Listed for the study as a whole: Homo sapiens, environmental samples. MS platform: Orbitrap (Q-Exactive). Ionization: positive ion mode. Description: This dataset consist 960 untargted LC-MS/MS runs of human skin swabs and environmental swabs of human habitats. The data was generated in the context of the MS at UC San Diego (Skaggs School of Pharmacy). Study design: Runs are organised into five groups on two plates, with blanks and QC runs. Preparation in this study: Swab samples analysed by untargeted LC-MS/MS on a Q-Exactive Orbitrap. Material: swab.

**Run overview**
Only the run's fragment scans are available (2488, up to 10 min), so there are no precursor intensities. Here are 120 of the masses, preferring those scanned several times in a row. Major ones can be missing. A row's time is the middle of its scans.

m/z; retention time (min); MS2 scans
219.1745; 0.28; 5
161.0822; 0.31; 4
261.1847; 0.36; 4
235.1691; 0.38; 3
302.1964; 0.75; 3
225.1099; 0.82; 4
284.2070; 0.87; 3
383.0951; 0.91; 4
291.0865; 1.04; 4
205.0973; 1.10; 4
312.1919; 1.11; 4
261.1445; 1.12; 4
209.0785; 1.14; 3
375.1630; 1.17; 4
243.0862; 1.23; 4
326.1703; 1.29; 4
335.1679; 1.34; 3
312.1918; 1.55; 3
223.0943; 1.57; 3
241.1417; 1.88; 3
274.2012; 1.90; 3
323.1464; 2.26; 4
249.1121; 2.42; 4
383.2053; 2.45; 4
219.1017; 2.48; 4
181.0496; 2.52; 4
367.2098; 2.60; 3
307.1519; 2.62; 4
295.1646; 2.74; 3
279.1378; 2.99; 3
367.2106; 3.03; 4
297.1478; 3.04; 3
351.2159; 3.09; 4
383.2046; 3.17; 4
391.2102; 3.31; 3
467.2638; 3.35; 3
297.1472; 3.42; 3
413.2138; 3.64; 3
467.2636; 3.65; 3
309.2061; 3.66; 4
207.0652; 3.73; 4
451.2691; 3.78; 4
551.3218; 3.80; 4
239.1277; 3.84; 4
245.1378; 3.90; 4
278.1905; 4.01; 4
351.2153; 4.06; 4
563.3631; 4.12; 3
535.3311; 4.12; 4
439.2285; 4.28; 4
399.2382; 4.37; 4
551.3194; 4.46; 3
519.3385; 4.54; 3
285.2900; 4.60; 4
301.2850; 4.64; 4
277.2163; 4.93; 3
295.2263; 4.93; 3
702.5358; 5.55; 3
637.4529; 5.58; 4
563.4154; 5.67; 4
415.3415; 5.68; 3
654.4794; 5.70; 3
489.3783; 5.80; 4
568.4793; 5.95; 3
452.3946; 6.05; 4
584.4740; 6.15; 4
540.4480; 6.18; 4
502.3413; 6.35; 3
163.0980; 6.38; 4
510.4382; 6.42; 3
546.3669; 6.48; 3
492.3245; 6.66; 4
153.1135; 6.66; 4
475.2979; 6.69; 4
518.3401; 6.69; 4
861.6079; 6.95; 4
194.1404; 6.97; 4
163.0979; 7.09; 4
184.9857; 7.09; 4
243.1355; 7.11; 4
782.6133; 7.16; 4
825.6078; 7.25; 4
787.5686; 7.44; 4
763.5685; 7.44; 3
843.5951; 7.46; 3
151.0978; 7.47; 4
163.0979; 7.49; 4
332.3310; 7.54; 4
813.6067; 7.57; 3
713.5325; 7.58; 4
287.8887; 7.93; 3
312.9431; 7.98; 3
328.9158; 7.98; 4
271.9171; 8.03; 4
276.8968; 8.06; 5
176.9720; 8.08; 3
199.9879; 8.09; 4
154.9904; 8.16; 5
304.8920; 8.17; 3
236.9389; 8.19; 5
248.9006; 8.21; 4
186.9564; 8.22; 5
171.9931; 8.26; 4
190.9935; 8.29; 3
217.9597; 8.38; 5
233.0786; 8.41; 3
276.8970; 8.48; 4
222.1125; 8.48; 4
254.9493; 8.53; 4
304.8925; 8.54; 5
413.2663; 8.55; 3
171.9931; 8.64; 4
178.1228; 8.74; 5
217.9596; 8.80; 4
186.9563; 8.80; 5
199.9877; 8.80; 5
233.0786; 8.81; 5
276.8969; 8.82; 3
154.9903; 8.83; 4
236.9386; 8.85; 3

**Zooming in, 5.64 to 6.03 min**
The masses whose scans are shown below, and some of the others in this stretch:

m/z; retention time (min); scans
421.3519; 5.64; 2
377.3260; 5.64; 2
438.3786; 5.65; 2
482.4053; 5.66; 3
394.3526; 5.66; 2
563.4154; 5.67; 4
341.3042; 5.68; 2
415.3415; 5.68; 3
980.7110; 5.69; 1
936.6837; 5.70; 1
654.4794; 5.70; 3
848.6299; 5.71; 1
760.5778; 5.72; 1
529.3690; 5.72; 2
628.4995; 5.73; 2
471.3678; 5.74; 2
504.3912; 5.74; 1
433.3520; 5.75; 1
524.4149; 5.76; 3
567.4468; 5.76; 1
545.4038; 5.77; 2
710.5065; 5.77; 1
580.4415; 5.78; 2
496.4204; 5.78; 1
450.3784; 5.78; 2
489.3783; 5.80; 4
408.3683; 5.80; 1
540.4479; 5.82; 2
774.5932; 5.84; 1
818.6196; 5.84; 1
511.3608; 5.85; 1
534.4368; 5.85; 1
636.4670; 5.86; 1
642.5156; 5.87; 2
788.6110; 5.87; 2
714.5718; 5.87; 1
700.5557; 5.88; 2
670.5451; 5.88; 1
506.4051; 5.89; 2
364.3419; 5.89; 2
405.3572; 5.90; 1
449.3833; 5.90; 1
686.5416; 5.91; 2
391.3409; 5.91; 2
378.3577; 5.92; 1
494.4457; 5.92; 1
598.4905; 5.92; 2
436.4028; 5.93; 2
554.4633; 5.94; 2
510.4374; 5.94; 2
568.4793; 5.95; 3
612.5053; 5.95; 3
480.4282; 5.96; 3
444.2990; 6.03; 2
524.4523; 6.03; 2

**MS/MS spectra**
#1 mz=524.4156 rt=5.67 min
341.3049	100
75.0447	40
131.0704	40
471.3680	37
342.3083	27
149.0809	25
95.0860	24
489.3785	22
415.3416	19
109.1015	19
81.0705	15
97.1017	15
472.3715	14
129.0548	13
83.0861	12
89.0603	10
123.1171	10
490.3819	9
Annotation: Ion formula C27H58NO8+; adduct and structure open. Estimated probability 0.93. Likely class: Glycerolipids.
Assigned peaks: 75.0447: C3H7O2+ | 81.0705: C6H9+ | 83.0861: C6H11+ | 95.0860: C7H11+ | 97.1017: C7H13+ | 109.1015: C8H13+ | 123.1171: C9H15+ | 129.0548: C6H9O3+ | 131.0704: C6H11O3+ | 149.0809: C6H13O4+ | 415.3416: C24H47O5+ | 471.3680: C27H51O6+ (loss of 2 H2O + NH3) | 489.3785: C27H53O7+ (loss of H2O + NH3)

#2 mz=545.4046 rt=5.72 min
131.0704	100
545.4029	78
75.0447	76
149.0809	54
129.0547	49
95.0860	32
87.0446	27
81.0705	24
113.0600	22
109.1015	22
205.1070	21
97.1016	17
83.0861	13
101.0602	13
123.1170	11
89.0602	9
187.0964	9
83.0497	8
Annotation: Best ion formula, uncertain: C28H58NaO8+. This ion alone may not settle the call. Estimated probability 0.66.
Assigned peaks: 75.0447: C3H7O2+ | 81.0705: C6H9+ | 83.0497: C5H7O+ | 83.0861: C6H11+ | 87.0446: C4H7O2+ | 95.0860: C7H11+ | 97.1016: C7H13+ | 101.0602: C5H9O2+ | 109.1015: C8H13+ | 113.0600: C6H9O2+ | 123.1170: C9H15+ | 129.0547: C6H9O3+ | 131.0704: C6H11O3+ | 149.0809: C6H13O4+ | 187.0964: C9H15O4+ | 205.1070: C9H17O5+ | 545.4029: C28H58NaO8+ (precursor)

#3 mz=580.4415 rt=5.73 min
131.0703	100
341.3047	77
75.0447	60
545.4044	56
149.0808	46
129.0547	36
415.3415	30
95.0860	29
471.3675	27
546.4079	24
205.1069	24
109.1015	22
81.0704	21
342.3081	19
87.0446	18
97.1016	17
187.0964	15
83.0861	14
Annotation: Best ion formula, uncertain: C30H62NO9+. This ion alone may not settle the call. Estimated probability 0.79.
Assigned peaks: 75.0447: C3H7O2+ | 81.0704: C6H9+ | 83.0861: C6H11+ | 87.0446: C4H7O2+ | 95.0860: C7H11+ | 97.1016: C7H13+ | 109.1015: C8H13+ | 129.0547: C6H9O3+ | 131.0703: C6H11O3+ | 149.0808: C6H13O4+ | 187.0964: C9H15O4+ | 205.1069: C9H17O5+ | 341.3047: C21H41O3+ | 415.3415: C24H47O5+ (loss of C6H15NO4) | 471.3675: C27H51O6+ | 545.4044: C30H57O8+ (loss of H2O + NH3)

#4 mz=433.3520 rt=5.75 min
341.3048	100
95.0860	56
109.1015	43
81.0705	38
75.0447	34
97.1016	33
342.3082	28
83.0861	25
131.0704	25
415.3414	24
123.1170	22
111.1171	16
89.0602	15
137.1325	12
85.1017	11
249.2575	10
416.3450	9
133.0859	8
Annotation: [M+H]+ of C24H48O6; a weak lead is 3-(2,3-Dihydroxypropoxy)-2-hydroxypropyl stearate, CCCCCCCCCCCCCCCCCC(=O)OCC(O)COCC(O)CO or something close to it. Estimated probability 0.51. Likely class: Glycerolipids.
Assigned peaks: 75.0447: C3H7O2+ | 81.0705: C6H9+ | 83.0861: C6H11+ | 85.1017: C6H13+ | 95.0860: C7H11+ | 97.1016: C7H13+ | 109.1015: C8H13+ | 111.1171: C8H15+ | 123.1170: C9H15+ | 131.0704: C6H11O3+ | 137.1325: C10H17+ | 341.3048: C21H41O3+ (loss of C3H8O3) | 415.3414: C24H47O5+ (loss of H2O)

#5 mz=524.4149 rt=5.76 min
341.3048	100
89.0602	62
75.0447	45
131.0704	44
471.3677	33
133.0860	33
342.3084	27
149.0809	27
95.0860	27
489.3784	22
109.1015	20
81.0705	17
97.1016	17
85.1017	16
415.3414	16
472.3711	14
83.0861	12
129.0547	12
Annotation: Ion formula C27H58NO8+; adduct and structure open. Estimated probability 0.93.
Assigned peaks: 75.0447: C3H7O2+ | 81.0705: C6H9+ | 83.0861: C6H11+ | 85.1017: C6H13+ | 95.0860: C7H11+ | 97.1016: C7H13+ | 109.1015: C8H13+ | 129.0547: C6H9O3+ | 131.0704: C6H11O3+ | 149.0809: C6H13O4+ | 415.3414: C24H47O5+ | 471.3677: C27H51O6+ (loss of 2 H2O + NH3) | 489.3784: C27H53O7+ (loss of H2O + NH3)

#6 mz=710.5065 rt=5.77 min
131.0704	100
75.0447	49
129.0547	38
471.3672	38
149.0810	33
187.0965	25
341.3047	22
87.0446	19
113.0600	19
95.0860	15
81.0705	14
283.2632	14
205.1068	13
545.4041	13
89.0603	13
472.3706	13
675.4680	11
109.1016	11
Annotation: Tentative formulas, best first: C36H72NO12+ 0.25. Losses from the precursor: H2O + NH3 to 675.4680. Fragments with one fitting formula: 131.0704 C6H11O3+, 129.0547 C6H9O3+, 113.0600 C6H9O2+, 109.1016 C8H13+, 95.0860 C7H11+, 89.0603 C4H9O2+, 87.0446 C4H7O2+, 81.0705 C6H9+, 75.0447 C3H7O2+.

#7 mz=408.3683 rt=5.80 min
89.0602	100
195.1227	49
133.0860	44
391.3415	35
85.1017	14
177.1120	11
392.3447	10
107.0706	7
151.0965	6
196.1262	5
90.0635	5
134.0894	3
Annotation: [M+NH4]+ of C22H46O5; a weak lead is 2-[2-[2-(2-tetradecoxyethoxy)ethoxy]ethoxy]ethanol, CCCCCCCCCCCCCCOCCOCCOCCOCCO or something close to it. Estimated probability 0.69. Likely class: Organooxygen compounds.
Assigned peaks: 85.1017: C6H13+ | 107.0706: C4H11O3+ | 151.0965: C6H15O4+ | 195.1227: C8H19O5+ | 391.3415: C22H47O5+ (loss of NH3)

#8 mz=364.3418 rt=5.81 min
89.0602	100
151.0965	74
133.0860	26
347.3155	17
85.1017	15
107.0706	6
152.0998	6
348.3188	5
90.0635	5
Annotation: [M+NH4]+ of C20H42O4; a weak lead is 2-[2-(2-tetradecoxyethoxy)ethoxy]ethanol, CCCCCCCCCCCCCCOCCOCCOCCO or something close to it. Estimated probability 0.61. Likely class: Organooxygen compounds.
Assigned peaks: 85.1017: C6H13+ | 107.0706: C4H11O3+ | 151.0965: C6H15O4+ | 347.3155: C20H43O4+ (loss of NH3)

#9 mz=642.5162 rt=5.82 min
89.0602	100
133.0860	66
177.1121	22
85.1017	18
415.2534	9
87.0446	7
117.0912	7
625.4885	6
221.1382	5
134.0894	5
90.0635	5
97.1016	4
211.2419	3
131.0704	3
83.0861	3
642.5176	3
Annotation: [M+NH4]+ of C33H68O10; a weak lead is CCCCCCCCCCCCCCCOCCOCCOCCOCCOCCOCCOCCOCCOCCO or something close to it. Estimated probability 0.52. Likely class: Organooxygen compounds.
Assigned peaks: 85.1017: C6H13+ | 87.0446: C4H7O2+ | 89.0602: C4H9O2+ | 97.1016: C7H13+ | 117.0912: C6H13O2+ | 133.0860: C6H13O3+ | 177.1121: C8H17O4+ | 221.1382: C10H21O5+ | 415.2534: C18H39O10+ | 625.4885: C33H69O10+ (loss of NH3) | 642.5176: C33H72NO10+ (precursor)

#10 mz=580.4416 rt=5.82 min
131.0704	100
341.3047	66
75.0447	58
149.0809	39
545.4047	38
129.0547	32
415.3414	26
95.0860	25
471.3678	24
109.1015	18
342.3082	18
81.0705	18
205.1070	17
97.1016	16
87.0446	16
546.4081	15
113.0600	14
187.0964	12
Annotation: Best ion formula, uncertain: C30H62NO9+. This ion alone may not settle the call. Estimated probability 0.65.
Assigned peaks: 75.0447: C3H7O2+ | 81.0705: C6H9+ | 87.0446: C4H7O2+ | 95.0860: C7H11+ | 97.1016: C7H13+ | 109.1015: C8H13+ | 113.0600: C6H9O2+ | 129.0547: C6H9O3+ | 131.0704: C6H11O3+ | 149.0809: C6H13O4+ | 187.0964: C9H15O4+ | 205.1070: C9H17O5+ | 341.3047: C21H41O3+ | 415.3414: C24H47O5+ (loss of C6H15NO4) | 471.3678: C27H51O6+ | 545.4047: C30H57O8+ (loss of H2O + NH3)

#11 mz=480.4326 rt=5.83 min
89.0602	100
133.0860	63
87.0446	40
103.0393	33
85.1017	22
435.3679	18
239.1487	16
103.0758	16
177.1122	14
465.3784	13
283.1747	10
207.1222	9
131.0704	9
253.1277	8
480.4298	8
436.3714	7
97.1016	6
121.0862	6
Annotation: Fragments with one fitting formula: 133.0860 C6H13O3+, 131.0704 C6H11O3+, 121.0862 C5H13O3+, 103.0758 C5H11O2+, 103.0393 C4H7O3+, 97.1016 C7H13+, 89.0602 C4H9O2+, 87.0446 C4H7O2+, 85.1017 C6H13+. Possible markers: 133.0860 (polyethylene glycol unit), 89.0602 (polyethylene glycol unit).

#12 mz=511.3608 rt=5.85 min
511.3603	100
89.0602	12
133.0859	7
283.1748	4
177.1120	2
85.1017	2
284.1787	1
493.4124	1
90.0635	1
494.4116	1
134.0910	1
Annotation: Best ion formula, uncertain: C27H52NaO7+. This ion alone may not settle the call. Estimated probability 0.89.
Assigned peaks: 85.1017: C6H13+ | 283.1748: C12H27O7+ | 511.3603: C27H52NaO7+ (precursor)

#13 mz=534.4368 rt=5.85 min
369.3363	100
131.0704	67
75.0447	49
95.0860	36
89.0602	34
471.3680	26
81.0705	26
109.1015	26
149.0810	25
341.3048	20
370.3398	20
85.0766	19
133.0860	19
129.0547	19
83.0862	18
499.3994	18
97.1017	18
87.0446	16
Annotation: Best ion formula, uncertain: C29H60NO7+. Estimated probability 0.59.
Assigned peaks: 75.0447: C3H7O2+ | 81.0705: C6H9+ | 83.0862: C6H11+ | 87.0446: C4H7O2+ | 95.0860: C7H11+ | 97.1017: C7H13+ | 109.1015: C8H13+ | 129.0547: C6H9O3+ | 131.0704: C6H11O3+ | 149.0810: C6H13O4+ | 341.3048: C21H41O3+ (loss of C8H19NO4) | 369.3363: C23H45O3+ (loss of C6H15NO4) | 471.3680: C27H51O6+ | 499.3994: C29H55O6+ (loss of H2O + NH3)

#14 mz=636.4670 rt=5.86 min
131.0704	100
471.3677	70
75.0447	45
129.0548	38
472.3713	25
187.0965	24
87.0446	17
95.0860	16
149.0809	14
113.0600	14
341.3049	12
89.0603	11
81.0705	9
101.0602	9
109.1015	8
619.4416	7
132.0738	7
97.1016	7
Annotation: Fragments with one fitting formula: 131.0704 C6H11O3+, 129.0548 C6H9O3+, 113.0600 C6H9O2+, 109.1015 C8H13+, 101.0602 C5H9O2+, 97.1016 C7H13+, 95.0860 C7H11+, 89.0603 C4H9O2+, 87.0446 C4H7O2+, 81.0705 C6H9+, 75.0447 C3H7O2+.

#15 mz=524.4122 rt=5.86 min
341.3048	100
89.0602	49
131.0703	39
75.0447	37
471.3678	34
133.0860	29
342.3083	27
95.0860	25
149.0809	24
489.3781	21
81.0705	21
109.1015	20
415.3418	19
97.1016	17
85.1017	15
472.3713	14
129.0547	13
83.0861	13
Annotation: Ion formula C27H58NO8+; adduct and structure open. Estimated probability 0.93. Likely class: Glycerolipids.
Assigned peaks: 75.0447: C3H7O2+ | 81.0705: C6H9+ | 83.0861: C6H11+ | 85.1017: C6H13+ | 95.0860: C7H11+ | 97.1016: C7H13+ | 109.1015: C8H13+ | 129.0547: C6H9O3+ | 131.0703: C6H11O3+ | 149.0809: C6H13O4+ | 415.3418: C24H47O5+ | 471.3678: C27H51O6+ (loss of 2 H2O + NH3) | 489.3781: C27H53O7+ (loss of H2O + NH3)

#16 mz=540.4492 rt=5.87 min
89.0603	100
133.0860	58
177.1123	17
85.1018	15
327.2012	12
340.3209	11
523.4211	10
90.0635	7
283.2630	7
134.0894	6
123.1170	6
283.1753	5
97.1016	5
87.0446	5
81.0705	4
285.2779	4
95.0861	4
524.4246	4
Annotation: [M+NH4]+ of C28H58O8; a weak lead is CCCCCCCCCCCCCCOCCOCCOCCOCCOCCOCCOCCO or something close to it. Estimated probability 0.51. Likely class: Organooxygen compounds.
Assigned peaks: 81.0705: C6H9+ | 85.1018: C6H13+ | 87.0446: C4H7O2+ | 95.0861: C7H11+ | 97.1016: C7H13+ | 123.1170: C9H15+ | 283.1753: C12H27O7+ | 283.2630: C18H35O2+ | 285.2779: C18H37O2+ | 327.2012: C14H31O8+ | 523.4211: C28H59O8+ (loss of NH3)

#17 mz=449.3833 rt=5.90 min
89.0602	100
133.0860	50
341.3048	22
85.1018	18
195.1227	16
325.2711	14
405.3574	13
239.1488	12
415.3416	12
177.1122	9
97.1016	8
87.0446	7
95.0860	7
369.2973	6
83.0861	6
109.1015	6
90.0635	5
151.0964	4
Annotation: [M+H]+ of C25H52O6; a weak lead is CCCCCCCCCCCCCCCOCCOCCOCCOCCOCCO or something close to it. Estimated probability 0.51. Likely class: Organooxygen compounds.
Assigned peaks: 83.0861: C6H11+ | 85.1018: C6H13+ | 87.0446: C4H7O2+ | 95.0860: C7H11+ | 97.1016: C7H13+ | 109.1015: C8H13+ | 151.0964: C6H15O4+ | 195.1227: C8H19O5+ | 239.1488: C10H23O6+ | 405.3574: C23H49O5+ (loss of C2H4O) | 415.3416: C24H47O5+

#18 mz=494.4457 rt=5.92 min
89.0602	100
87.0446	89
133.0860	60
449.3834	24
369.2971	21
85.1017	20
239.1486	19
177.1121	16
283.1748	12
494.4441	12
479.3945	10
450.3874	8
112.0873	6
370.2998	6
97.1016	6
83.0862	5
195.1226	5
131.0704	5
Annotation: Fragments with one fitting formula: 97.1016 C7H13+, 89.0602 C4H9O2+, 87.0446 C4H7O2+, 85.1017 C6H13+. Possible markers: 89.0602 (polyethylene glycol unit).

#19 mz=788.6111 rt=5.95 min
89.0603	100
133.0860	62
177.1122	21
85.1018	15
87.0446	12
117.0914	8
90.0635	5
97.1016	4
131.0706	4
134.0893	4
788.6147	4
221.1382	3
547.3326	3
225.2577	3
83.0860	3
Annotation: [M+NH4]+ of C40H82O13; a weak lead is CCCCCCCCCCCCCCCCOCCOCCOCCOCCOCCOCCOCCOCCOCCOCCOCCOCCO or something close to it. Estimated probability 0.52. Likely class: Organooxygen compounds.
Ranked candidates for C40H82O13 [M+NH4]+: CCCCCCCCCCCCCCCCOCCOCCOCCOCCOCCOCCOCCOCCOCCOCCOCCOCCO 0.38 | CCCCCCCCC(CCCCCC)COCCOCCOCCOCCOCCOCCOCCOCCOCCOCCOCCOCCO 0.05 | CCCCCCCCCCCCC(CC)COCCOCCOCCOCCOCCOCCOCCOCCOCCOCCOCCOCCO 0.04 | other 0.53
Assigned peaks: 85.1018: C6H13+ | 87.0446: C4H7O2+ | 89.0603: C4H9O2+ | 97.1016: C7H13+ | 117.0914: C6H13O2+ | 131.0706: C6H11O3+ | 133.0860: C6H13O3+ | 177.1122: C8H17O4+ | 788.6147: C40H86NO13+ (precursor)

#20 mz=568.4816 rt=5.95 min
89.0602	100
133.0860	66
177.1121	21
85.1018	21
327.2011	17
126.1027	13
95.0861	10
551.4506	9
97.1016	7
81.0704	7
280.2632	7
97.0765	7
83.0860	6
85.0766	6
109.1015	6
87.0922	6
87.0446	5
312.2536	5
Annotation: [M+NH4]+ of C30H62O8; a weak lead is CCCCCCCCCCCCCCCCOCCOCCOCCOCCOCCOCCOCCO or something close to it. Estimated probability 0.67. Likely class: Organooxygen compounds.
Assigned peaks: 81.0704: C6H9+ | 83.0860: C6H11+ | 85.1018: C6H13+ | 87.0446: C4H7O2+ | 95.0861: C7H11+ | 97.1016: C7H13+ | 109.1015: C8H13+ | 280.2632: C18H34NO+ | 312.2536: C18H34NO3+ | 327.2011: C14H31O8+ | 551.4506: C30H63O8+ (loss of NH3)

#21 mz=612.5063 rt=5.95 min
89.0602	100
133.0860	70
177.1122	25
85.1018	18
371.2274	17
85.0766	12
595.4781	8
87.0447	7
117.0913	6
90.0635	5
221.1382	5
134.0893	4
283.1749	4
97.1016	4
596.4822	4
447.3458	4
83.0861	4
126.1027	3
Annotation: [M+NH4]+ of C32H66O9; a weak lead is CCCCCCCCCCCCCCCCOCCOCCOCCOCCOCCOCCOCCOCCO or something close to it. Estimated probability 0.53. Likely class: Organooxygen compounds.
Assigned peaks: 85.1018: C6H13+ | 87.0447: C4H7O2+ | 97.1016: C7H13+ | 117.0913: C6H13O2+ | 283.1749: C12H27O7+ | 371.2274: C16H35O9+ | 595.4781: C32H67O9+ (loss of NH3)

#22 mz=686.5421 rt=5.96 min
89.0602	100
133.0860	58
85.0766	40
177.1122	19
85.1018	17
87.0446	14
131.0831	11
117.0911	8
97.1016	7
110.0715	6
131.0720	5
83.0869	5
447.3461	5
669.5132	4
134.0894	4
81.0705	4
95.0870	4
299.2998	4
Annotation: [M+NH4]+ of C35H72O11; a weak lead is CCCCCCCCCCCCCCCOCCOCCOCCOCCOCCOCCOCCOCCOCCOCCO or something close to it. Estimated probability 0.52. Likely class: Organooxygen compounds. This scan alone may not settle the call.
Assigned peaks: 81.0705: C6H9+ | 85.1018: C6H13+ | 87.0446: C4H7O2+ | 89.0602: C4H9O2+ | 97.1016: C7H13+ | 117.0911: C6H13O2+ | 133.0860: C6H13O3+ | 177.1122: C8H17O4+ | 669.5132: C35H73O11+ (loss of NH3)

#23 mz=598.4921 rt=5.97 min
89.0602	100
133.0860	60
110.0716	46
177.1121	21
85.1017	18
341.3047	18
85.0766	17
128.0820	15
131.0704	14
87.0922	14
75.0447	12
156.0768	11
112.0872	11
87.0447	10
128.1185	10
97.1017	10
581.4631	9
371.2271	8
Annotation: Best ion formula, uncertain: C31H68NO9+. This scan alone may not settle the call. Estimated probability 0.70.
Ranked candidates for C31H64O9 [M+NH4]+: CCCCCCCCCCCCCCCOCCOCCOCCOCCOCCOCCOCCOCCO 0.24 | CCCCCCCCCCCCOCCOCCOCCOCCOCCOCCOCCOCCOC(C)C 0.03 | other 0.73
Assigned peaks: 75.0447: C3H7O2+ | 85.1017: C6H13+ | 87.0447: C4H7O2+ | 97.1017: C7H13+ | 131.0704: C6H11O3+ | 371.2271: C16H35O9+ | 581.4631: C31H65O9+ (loss of NH3)

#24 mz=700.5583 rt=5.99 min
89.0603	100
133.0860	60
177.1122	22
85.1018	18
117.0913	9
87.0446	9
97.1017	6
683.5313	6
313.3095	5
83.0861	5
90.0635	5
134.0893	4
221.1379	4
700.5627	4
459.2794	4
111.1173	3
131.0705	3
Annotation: [M+NH4]+ of C36H74O11; a weak lead is CCCCCCCCCCCCCCCCOCCOCCOCCOCCOCCOCCOCCOCCOCCOCCO or something close to it. Estimated probability 0.51. Likely class: Organooxygen compounds.
Assigned peaks: 83.0861: C6H11+ | 85.1018: C6H13+ | 87.0446: C4H7O2+ | 89.0603: C4H9O2+ | 97.1017: C7H13+ | 117.0913: C6H13O2+ | 133.0860: C6H13O3+ | 177.1122: C8H17O4+ | 221.1379: C10H21O5+ | 313.3095: C20H41O2+ | 683.5313: C36H75O11+ (loss of NH3) | 700.5627: C36H78NO11+ (precursor)

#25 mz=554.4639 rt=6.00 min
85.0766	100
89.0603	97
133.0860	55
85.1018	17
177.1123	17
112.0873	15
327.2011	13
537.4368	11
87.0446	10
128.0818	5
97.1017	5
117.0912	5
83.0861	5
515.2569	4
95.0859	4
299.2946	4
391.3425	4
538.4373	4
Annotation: Ion C29H64NO8+, likely [M+NH4]+ of C29H60O8; structure open. Estimated probability 0.94. Likely class: Organooxygen compounds.
Ranked candidates for C29H60O8 [M+NH4]+: CCCCCCCCCCCCCCCOCCOCCOCCOCCOCCOCCOCCO 0.48 | other 0.52
Assigned peaks: 83.0861: C6H11+ | 85.1018: C6H13+ | 87.0446: C4H7O2+ | 95.0859: C7H11+ | 97.1017: C7H13+ | 117.0912: C6H13O2+ | 299.2946: C19H39O2+ | 327.2011: C14H31O8+ | 391.3425: C22H47O5+ (loss of C7H17NO3) | 537.4368: C29H61O8+ (loss of NH3)

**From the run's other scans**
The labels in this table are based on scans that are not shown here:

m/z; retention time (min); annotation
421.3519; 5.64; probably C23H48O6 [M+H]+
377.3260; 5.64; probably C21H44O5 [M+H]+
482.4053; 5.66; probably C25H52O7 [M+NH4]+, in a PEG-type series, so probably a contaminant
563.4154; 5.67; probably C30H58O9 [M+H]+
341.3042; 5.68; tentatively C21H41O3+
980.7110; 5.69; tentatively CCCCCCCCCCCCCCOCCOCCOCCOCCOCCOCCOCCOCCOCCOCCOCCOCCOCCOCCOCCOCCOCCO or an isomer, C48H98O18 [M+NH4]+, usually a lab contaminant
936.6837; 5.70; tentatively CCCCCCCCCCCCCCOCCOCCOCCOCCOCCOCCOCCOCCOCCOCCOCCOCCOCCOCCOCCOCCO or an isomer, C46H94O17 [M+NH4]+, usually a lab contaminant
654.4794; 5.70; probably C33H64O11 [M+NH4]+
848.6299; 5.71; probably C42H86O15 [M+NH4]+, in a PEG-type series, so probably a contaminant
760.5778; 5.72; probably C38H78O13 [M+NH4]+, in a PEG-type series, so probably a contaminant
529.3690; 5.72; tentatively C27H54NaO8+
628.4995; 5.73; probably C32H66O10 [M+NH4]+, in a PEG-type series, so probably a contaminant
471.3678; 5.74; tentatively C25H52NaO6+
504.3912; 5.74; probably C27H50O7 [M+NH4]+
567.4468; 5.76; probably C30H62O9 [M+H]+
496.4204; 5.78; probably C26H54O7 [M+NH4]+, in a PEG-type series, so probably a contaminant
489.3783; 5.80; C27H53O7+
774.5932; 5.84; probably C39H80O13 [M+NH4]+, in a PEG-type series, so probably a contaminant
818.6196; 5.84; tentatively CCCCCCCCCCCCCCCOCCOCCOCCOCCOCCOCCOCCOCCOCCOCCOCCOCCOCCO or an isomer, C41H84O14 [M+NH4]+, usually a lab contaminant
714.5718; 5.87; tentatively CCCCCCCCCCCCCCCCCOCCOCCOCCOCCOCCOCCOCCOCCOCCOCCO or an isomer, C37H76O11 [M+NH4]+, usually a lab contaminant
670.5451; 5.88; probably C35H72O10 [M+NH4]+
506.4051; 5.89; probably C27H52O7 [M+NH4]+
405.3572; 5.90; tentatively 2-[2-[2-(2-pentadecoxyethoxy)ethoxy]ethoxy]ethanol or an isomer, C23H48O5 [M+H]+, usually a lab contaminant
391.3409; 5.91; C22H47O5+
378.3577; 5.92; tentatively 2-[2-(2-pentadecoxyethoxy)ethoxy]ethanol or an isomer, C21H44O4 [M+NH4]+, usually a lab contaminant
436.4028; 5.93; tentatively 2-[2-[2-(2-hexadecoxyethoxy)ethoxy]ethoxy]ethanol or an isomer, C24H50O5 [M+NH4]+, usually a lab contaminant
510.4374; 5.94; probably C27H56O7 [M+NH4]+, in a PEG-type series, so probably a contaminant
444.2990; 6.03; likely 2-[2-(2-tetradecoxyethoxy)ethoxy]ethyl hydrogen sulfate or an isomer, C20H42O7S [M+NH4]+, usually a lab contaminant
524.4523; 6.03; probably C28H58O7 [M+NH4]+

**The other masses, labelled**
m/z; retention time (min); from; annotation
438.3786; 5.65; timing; probably [M+NH4]+ of the molecule that gives 421.3519 (C23H48O6)
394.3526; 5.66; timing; probably [M+NH4]+ of the molecule that gives 377.3260 (C21H44O5)
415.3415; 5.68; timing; probably [M+H-H2O]+ of the molecule that gives 433.3520 (C24H48O6), usually a lab contaminant
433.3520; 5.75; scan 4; tentatively 3-(2,3-Dihydroxypropoxy)-2-hydroxypropyl stearate or an isomer, C24H48O6 [M+H]+, usually a lab contaminant
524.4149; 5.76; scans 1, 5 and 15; C27H58NO8+
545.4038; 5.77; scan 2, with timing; probably [M+Na]+ of the molecule that gives 540.4479 (tentatively CCCCCCCCCCCCCCOCCOCCOCCOCCOCCOCCOCCO or an isomer), usually a lab contaminant
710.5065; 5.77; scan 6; unknown
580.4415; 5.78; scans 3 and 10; tentatively C30H62NO9+
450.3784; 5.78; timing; probably [M+NH4]+ of the molecule that gives 433.3520 (C24H48O6), usually a lab contaminant
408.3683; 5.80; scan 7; tentatively 2-[2-[2-(2-tetradecoxyethoxy)ethoxy]ethoxy]ethanol or an isomer, C22H46O5 [M+NH4]+, usually a lab contaminant
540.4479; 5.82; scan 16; tentatively CCCCCCCCCCCCCCOCCOCCOCCOCCOCCOCCOCCO or an isomer, C28H58O8 [M+NH4]+, usually a lab contaminant
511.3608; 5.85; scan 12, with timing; probably [M+Na]+ of the molecule that gives 506.4051 (C27H52O7)
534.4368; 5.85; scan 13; tentatively C29H60NO7+
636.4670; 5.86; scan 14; unknown
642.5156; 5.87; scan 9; tentatively CCCCCCCCCCCCCCCOCCOCCOCCOCCOCCOCCOCCOCCOCCO or an isomer, C33H68O10 [M+NH4]+, usually a lab contaminant
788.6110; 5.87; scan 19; tentatively CCCCCCCCCCCCCCCCOCCOCCOCCOCCOCCOCCOCCOCCOCCOCCOCCOCCO or an isomer, C40H82O13 [M+NH4]+, usually a lab contaminant
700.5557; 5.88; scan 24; tentatively CCCCCCCCCCCCCCCCOCCOCCOCCOCCOCCOCCOCCOCCOCCOCCO or an isomer, C36H74O11 [M+NH4]+, usually a lab contaminant
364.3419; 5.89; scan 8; tentatively 2-[2-(2-tetradecoxyethoxy)ethoxy]ethanol or an isomer, C20H42O4 [M+NH4]+, usually a lab contaminant
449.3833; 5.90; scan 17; tentatively CCCCCCCCCCCCCCCOCCOCCOCCOCCOCCO or an isomer, C25H52O6 [M+H]+, usually a lab contaminant
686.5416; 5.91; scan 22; tentatively CCCCCCCCCCCCCCCOCCOCCOCCOCCOCCOCCOCCOCCOCCOCCO or an isomer, C35H72O11 [M+NH4]+, usually a lab contaminant
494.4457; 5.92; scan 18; unknown
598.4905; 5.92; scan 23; tentatively C31H68NO9+, in a PEG-type series, so probably a contaminant
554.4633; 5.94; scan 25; probably C29H60O8 [M+NH4]+, in a PEG-type series, so probably a contaminant
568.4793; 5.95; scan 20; tentatively CCCCCCCCCCCCCCCCOCCOCCOCCOCCOCCOCCOCCO or an isomer, C30H62O8 [M+NH4]+, usually a lab contaminant
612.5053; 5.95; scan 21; tentatively CCCCCCCCCCCCCCCCOCCOCCOCCOCCOCCOCCOCCOCCO or an isomer, C32H66O9 [M+NH4]+, usually a lab contaminant
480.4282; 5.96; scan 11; unknown

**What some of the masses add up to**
- At 5.64 min, 2 masses probably come from one molecule, C23H48O6: 421.3519 [M+H]+ and 438.3786 [M+NH4]+.
- At 5.64 min, 2 masses probably come from one molecule, C21H44O5: 377.3260 [M+H]+ and 394.3526 [M+NH4]+.
- At 5.75 min, 3 masses probably come from one molecule, tentatively 3-(2,3-Dihydroxypropoxy)-2-hydroxypropyl stearate or an isomer (C24H48O6), usually a lab contaminant: 433.3520 [M+H]+, 450.3784 [M+NH4]+ and 415.3415 [M+H-H2O]+.
- At 5.82 min, 2 masses probably come from one molecule, tentatively CCCCCCCCCCCCCCOCCOCCOCCOCCOCCOCCOCCO or an isomer (C28H58O8), usually a lab contaminant: 540.4479 [M+NH4]+ and 545.4038 [M+Na]+.
- At 5.89 min, 2 masses probably come from one molecule, C27H52O7: 506.4051 [M+NH4]+ and 511.3608 [M+Na]+.